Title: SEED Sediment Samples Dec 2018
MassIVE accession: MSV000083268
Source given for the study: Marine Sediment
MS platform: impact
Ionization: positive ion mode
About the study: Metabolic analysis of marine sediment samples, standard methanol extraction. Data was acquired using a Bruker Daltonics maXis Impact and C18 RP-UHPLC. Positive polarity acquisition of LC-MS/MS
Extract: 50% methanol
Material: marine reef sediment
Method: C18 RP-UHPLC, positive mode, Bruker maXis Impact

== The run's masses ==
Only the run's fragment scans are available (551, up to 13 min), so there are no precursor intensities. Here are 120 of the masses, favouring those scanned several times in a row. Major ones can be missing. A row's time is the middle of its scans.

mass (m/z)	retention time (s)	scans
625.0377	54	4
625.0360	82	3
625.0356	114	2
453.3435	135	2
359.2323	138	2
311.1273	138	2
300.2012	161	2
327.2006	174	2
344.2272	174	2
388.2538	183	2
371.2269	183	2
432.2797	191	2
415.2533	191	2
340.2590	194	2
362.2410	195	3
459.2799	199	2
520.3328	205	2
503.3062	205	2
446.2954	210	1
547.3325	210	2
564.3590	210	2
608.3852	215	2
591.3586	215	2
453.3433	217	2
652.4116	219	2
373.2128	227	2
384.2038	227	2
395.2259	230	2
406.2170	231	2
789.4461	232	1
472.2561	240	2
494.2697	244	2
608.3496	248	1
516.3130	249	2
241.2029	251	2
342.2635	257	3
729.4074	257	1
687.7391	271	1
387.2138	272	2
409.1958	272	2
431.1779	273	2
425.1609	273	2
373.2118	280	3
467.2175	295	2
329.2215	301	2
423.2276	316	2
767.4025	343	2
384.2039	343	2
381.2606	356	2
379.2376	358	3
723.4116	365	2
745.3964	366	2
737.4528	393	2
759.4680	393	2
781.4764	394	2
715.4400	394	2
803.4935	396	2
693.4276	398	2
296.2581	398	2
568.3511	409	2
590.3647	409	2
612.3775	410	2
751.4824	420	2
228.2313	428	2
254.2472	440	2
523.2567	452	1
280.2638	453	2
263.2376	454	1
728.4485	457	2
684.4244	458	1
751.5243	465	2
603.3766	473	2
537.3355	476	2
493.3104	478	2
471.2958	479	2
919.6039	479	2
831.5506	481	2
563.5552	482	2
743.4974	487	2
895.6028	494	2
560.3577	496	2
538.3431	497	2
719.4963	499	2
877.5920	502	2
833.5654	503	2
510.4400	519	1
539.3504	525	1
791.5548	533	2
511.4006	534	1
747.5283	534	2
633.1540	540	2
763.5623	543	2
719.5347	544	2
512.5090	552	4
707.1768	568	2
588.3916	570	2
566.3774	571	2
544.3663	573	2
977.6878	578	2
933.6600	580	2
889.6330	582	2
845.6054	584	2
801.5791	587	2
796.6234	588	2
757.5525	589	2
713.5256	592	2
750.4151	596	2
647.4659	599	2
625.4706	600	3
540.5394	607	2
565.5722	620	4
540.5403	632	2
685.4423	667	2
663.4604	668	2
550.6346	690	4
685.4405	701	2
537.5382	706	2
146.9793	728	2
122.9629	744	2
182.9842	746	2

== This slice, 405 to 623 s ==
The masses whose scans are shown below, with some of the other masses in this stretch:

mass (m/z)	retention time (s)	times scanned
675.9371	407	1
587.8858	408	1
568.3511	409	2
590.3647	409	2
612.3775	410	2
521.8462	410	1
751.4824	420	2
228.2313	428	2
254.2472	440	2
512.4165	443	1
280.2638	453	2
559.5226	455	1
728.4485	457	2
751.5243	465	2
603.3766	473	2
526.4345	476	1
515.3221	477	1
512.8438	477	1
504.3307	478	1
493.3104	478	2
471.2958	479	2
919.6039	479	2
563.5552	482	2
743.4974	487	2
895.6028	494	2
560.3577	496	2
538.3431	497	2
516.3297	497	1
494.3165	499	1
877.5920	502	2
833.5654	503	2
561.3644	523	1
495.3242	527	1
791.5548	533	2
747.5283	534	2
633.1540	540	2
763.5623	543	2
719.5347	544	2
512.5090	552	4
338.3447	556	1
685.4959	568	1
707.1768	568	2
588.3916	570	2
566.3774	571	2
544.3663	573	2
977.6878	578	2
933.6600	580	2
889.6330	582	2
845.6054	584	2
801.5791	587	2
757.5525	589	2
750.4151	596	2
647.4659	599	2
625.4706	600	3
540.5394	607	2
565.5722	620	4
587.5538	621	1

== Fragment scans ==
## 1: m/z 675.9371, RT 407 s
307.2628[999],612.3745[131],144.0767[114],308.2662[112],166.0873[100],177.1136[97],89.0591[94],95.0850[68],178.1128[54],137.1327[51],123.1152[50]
Low-mass fragments fit 95.0850 C7H11+, 89.0591 C4H9O2+.

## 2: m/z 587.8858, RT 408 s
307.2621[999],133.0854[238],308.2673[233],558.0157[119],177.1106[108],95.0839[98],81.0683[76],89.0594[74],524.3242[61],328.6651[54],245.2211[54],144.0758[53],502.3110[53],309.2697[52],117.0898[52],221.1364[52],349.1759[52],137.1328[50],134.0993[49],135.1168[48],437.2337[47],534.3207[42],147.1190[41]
Low-mass fragments fit 144.0758 C5H10N3O2+, 133.0854 C6H13O3+, 89.0594 C4H9O2+. Possible markers: 133.0854 (polyethylene glycol unit).

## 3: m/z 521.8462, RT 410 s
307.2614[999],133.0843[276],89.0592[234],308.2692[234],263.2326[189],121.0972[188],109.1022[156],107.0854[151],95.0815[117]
Low-mass fragments fit 107.0854 C8H11+, 89.0592 C4H9O2+. Possible markers: 89.0592 (polyethylene glycol unit).

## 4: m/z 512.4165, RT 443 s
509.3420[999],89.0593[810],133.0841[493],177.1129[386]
Ion formula probably C26H58NO8+.
Peak assignments:
  m/z 89.0593 C4H9O2+
  m/z 133.0841 C6H13O3+
  m/z 177.1129 C11H15NO+•

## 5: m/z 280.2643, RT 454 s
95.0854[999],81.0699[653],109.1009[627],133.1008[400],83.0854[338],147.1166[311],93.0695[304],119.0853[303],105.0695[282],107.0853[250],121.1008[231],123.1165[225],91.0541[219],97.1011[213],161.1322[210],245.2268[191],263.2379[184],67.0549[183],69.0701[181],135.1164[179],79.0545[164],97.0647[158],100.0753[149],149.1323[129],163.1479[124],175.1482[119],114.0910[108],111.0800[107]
Tentatively the lipid FA 18:2 amide (C18H33NO, [M+H]+).
Peak assignments:
  m/z 69.0701 C5H9+
  m/z 79.0545 C6H7+
  m/z 81.0699 C6H9+ loss of C12H25NO
  m/z 83.0854 C6H11+ loss of C12H23NO
  m/z 91.0541 C7H7+
  m/z 93.0695 C7H9+ loss of C11H25NO
  m/z 95.0854 C7H11+ loss of C11H23NO
  m/z 97.0647 C6H9O+ loss of C12H25N
  m/z 97.1011 C7H13+ loss of C11H21NO
  m/z 100.0753 C5H10NO+ loss of C13H24
  m/z 105.0695 C8H9+
  m/z 107.0853 C8H11+ loss of C10H23NO
  m/z 109.1009 C8H13+ loss of C10H21NO
  m/z 111.0800 C7H11O+ loss of C11H23N
  m/z 114.0910 C6H12NO+ loss of C12H22
  m/z 119.0853 C9H11+
  m/z 121.1008 C9H13+ loss of C9H21NO
  m/z 123.1165 C9H15+ loss of C9H19NO
  m/z 133.1008 C10H13+
  m/z 135.1164 C10H15+ loss of C8H19NO
  m/z 147.1166 C11H15+
  m/z 149.1323 C11H17+ loss of C7H17NO
  m/z 163.1479 C12H19+ loss of C6H15NO

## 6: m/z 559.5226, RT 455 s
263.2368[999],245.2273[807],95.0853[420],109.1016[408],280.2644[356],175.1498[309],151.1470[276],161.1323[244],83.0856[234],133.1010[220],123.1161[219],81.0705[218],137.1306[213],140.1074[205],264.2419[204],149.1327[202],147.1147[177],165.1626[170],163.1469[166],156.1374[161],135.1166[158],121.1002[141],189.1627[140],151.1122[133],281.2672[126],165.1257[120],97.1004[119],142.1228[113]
Comes out with scan 5, and together they fit one molecule, C18H33NO, as [M+H]+ there and [2M+H]+ here. The ion is then C36H67N2O2+.

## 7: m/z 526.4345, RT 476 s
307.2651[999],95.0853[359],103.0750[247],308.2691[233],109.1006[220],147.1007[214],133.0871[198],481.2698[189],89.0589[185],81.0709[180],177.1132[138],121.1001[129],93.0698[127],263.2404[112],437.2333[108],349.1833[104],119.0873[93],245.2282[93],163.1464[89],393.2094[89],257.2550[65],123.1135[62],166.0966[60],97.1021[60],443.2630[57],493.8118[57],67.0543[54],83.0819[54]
Low-mass fragments fit 166.0966 C8H12N3O+, 147.1007 C7H15O3+, 121.1001 C9H13+, 109.1006 C8H13+, 103.0750 C5H11O2+, 95.0853 C7H11+, 93.0698 C7H9+, 89.0589 C4H9O2+, 67.0543 C5H7+. Possible markers: 89.0589 (polyethylene glycol unit).

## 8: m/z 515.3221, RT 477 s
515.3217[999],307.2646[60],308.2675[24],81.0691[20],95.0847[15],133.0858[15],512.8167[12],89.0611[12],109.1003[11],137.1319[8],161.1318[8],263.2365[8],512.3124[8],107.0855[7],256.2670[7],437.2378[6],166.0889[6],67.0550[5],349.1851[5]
Low-mass fragments fit 161.1318 C12H17+, 137.1319 C10H17+, 109.1003 C8H13+, 95.0847 C7H11+, 81.0691 C6H9+.

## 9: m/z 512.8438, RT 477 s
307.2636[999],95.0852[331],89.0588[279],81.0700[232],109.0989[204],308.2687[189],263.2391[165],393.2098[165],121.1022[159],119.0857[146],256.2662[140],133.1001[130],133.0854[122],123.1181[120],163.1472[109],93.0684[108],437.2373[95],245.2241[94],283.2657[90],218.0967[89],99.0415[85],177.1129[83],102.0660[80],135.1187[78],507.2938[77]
Low-mass fragments fit 163.1472 C12H19+, 133.1001 C10H13+, 133.0854 C6H13O3+, 95.0852 C7H11+, 89.0588 C4H9O2+. Possible markers: 89.0588 (polyethylene glycol unit).

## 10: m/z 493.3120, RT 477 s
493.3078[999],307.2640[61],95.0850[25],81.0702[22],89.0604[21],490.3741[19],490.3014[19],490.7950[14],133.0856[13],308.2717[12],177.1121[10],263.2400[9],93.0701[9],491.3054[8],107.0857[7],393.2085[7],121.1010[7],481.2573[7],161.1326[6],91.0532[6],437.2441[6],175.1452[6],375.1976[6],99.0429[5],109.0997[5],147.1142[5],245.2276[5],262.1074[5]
Low-mass fragments fit 133.0856 C6H13O3+, 121.1010 C9H13+, 95.0850 C7H11+, 91.0532 C7H7+. Possible markers: 133.0856 (polyethylene glycol unit).

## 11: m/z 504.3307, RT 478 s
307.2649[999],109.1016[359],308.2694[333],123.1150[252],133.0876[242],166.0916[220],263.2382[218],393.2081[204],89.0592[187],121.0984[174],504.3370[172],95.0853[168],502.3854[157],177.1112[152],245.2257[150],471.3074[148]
Low-mass fragments fit 95.0853 C7H11+, 89.0592 C4H9O2+. Possible markers: 89.0592 (polyethylene glycol unit).

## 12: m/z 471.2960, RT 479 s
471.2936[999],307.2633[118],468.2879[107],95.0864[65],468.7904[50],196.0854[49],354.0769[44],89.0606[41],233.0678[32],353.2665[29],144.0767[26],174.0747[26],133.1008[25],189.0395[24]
Ion formula probably C25H43O8+. This scan alone may not settle the call.

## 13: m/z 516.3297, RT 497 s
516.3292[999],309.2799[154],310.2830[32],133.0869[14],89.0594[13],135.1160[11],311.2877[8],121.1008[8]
Low-mass fragments fit 135.1160 C10H15+, 121.1008 C9H13+, 89.0594 C4H9O2+.

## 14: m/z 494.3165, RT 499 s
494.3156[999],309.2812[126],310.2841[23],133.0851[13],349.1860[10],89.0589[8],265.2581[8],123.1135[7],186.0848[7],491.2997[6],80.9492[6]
Low-mass fragments fit 133.0851 C6H13O3+, 89.0589 C4H9O2+.

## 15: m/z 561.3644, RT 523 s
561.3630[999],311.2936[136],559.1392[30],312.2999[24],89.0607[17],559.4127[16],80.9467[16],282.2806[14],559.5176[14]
Formula candidates: C29H53O10+, score 0.11.

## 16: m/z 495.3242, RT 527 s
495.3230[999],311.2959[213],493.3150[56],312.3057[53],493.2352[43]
Ion formula probably C30H48KO3+.

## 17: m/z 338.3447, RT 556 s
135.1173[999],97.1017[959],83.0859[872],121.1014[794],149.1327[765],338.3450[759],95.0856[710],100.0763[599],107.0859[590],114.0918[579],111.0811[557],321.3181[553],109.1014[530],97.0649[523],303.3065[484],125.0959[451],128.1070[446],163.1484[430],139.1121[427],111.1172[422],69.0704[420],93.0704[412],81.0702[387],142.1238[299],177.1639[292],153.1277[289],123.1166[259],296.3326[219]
Losses from the precursor: H2O + NH3 to 303.3065, C2H2O to 296.3326. Low-mass fragments fit 125.0959 C8H13O+, 123.1166 C9H15+.

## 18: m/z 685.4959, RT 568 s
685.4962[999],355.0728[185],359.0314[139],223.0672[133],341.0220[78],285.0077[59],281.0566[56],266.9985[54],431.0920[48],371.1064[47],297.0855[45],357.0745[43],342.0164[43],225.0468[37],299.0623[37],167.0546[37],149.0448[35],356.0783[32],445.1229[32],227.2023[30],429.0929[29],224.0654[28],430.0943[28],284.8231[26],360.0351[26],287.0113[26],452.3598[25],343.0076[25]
Low-mass fragments fit 149.0448 C6H5N4O+.

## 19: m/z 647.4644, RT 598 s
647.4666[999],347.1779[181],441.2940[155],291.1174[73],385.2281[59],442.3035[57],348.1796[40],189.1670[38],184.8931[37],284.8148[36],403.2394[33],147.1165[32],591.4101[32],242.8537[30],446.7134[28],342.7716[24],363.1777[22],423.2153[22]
Low-mass fragments fit 147.1165 C11H15+. Formula candidates: C37H63N2O7+, score 0.14.

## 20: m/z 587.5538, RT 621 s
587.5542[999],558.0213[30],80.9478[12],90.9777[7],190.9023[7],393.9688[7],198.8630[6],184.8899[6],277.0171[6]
Reads as inorganic or metal-containing ion.

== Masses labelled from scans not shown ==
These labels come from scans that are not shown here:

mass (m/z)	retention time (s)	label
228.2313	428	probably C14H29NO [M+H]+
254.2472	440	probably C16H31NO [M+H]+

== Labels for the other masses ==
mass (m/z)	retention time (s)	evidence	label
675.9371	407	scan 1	not assigned
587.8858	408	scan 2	not assigned
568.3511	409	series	likely a PEG-type polymer or detergent, one of a series with steps of C2H4O
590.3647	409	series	likely a PEG-type polymer or detergent, one of a series with steps of C2H4O
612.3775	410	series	likely a PEG-type polymer or detergent, one of a series with steps of C2H4O
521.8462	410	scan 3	not assigned
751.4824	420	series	likely a PEG-type polymer or detergent, one of a series with steps of C2H4O
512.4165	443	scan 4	tentatively C26H58NO8+
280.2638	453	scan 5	tentatively FA 18:2 amide, C18H33NO [M+H]+
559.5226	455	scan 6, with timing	probably [2M+H]+ of the molecule that gives 280.2638 (tentatively FA 18:2 amide)
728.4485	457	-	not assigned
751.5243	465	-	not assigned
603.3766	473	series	likely a PEG-type polymer or detergent, one of a series with steps of C2H4O
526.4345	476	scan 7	not assigned
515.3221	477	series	likely a PEG-type polymer or detergent, one of a series with steps of C2H4O
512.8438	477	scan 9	not assigned
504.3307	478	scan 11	not assigned
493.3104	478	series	likely a PEG-type polymer or detergent, one of a series with steps of C2H4O
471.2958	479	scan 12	tentatively C25H43O8+, in a PEG-type series, so probably a contaminant
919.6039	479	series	likely a PEG-type polymer or detergent, one of a series with steps of C2H4O
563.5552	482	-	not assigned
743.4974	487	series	likely a PEG-type polymer or detergent, one of a series with steps of C2H4O
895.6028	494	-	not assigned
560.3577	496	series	likely a PEG-type polymer or detergent, one of a series with steps of C2H4O
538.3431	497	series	likely a PEG-type polymer or detergent, one of a series with steps of C2H4O
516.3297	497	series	likely a PEG-type polymer or detergent, one of a series with steps of C2H4O
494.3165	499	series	likely a PEG-type polymer or detergent, one of a series with steps of C2H4O
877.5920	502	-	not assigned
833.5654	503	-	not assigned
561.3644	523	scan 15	not assigned
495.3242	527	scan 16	tentatively C30H48KO3+
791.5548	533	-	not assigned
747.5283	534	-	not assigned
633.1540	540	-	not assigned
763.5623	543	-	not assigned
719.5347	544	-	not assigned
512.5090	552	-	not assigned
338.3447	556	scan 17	not assigned
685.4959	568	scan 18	not assigned
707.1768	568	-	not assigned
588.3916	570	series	likely a PEG-type polymer or detergent, one of a series with steps of C2H4O
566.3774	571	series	likely a PEG-type polymer or detergent, one of a series with steps of C2H4O
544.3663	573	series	likely a PEG-type polymer or detergent, one of a series with steps of C2H4O
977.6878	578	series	likely a PEG-type polymer or detergent, one of a series with steps of C2H4O
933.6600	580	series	likely a PEG-type polymer or detergent, one of a series with steps of C2H4O
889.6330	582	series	likely a PEG-type polymer or detergent, one of a series with steps of C2H4O
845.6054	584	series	likely a PEG-type polymer or detergent, one of a series with steps of C2H4O
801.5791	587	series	likely a PEG-type polymer or detergent, one of a series with steps of C2H4O
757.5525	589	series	likely a PEG-type polymer or detergent, one of a series with steps of C2H4O
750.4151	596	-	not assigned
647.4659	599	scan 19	not assigned
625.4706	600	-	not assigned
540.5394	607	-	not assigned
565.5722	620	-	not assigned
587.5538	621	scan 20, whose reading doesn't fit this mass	not assigned

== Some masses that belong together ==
- At 453 s, 2 masses probably come from one molecule, tentatively FA 18:2 amide (C18H33NO): 280.2638 [M+H]+ and 559.5226 [2M+H]+.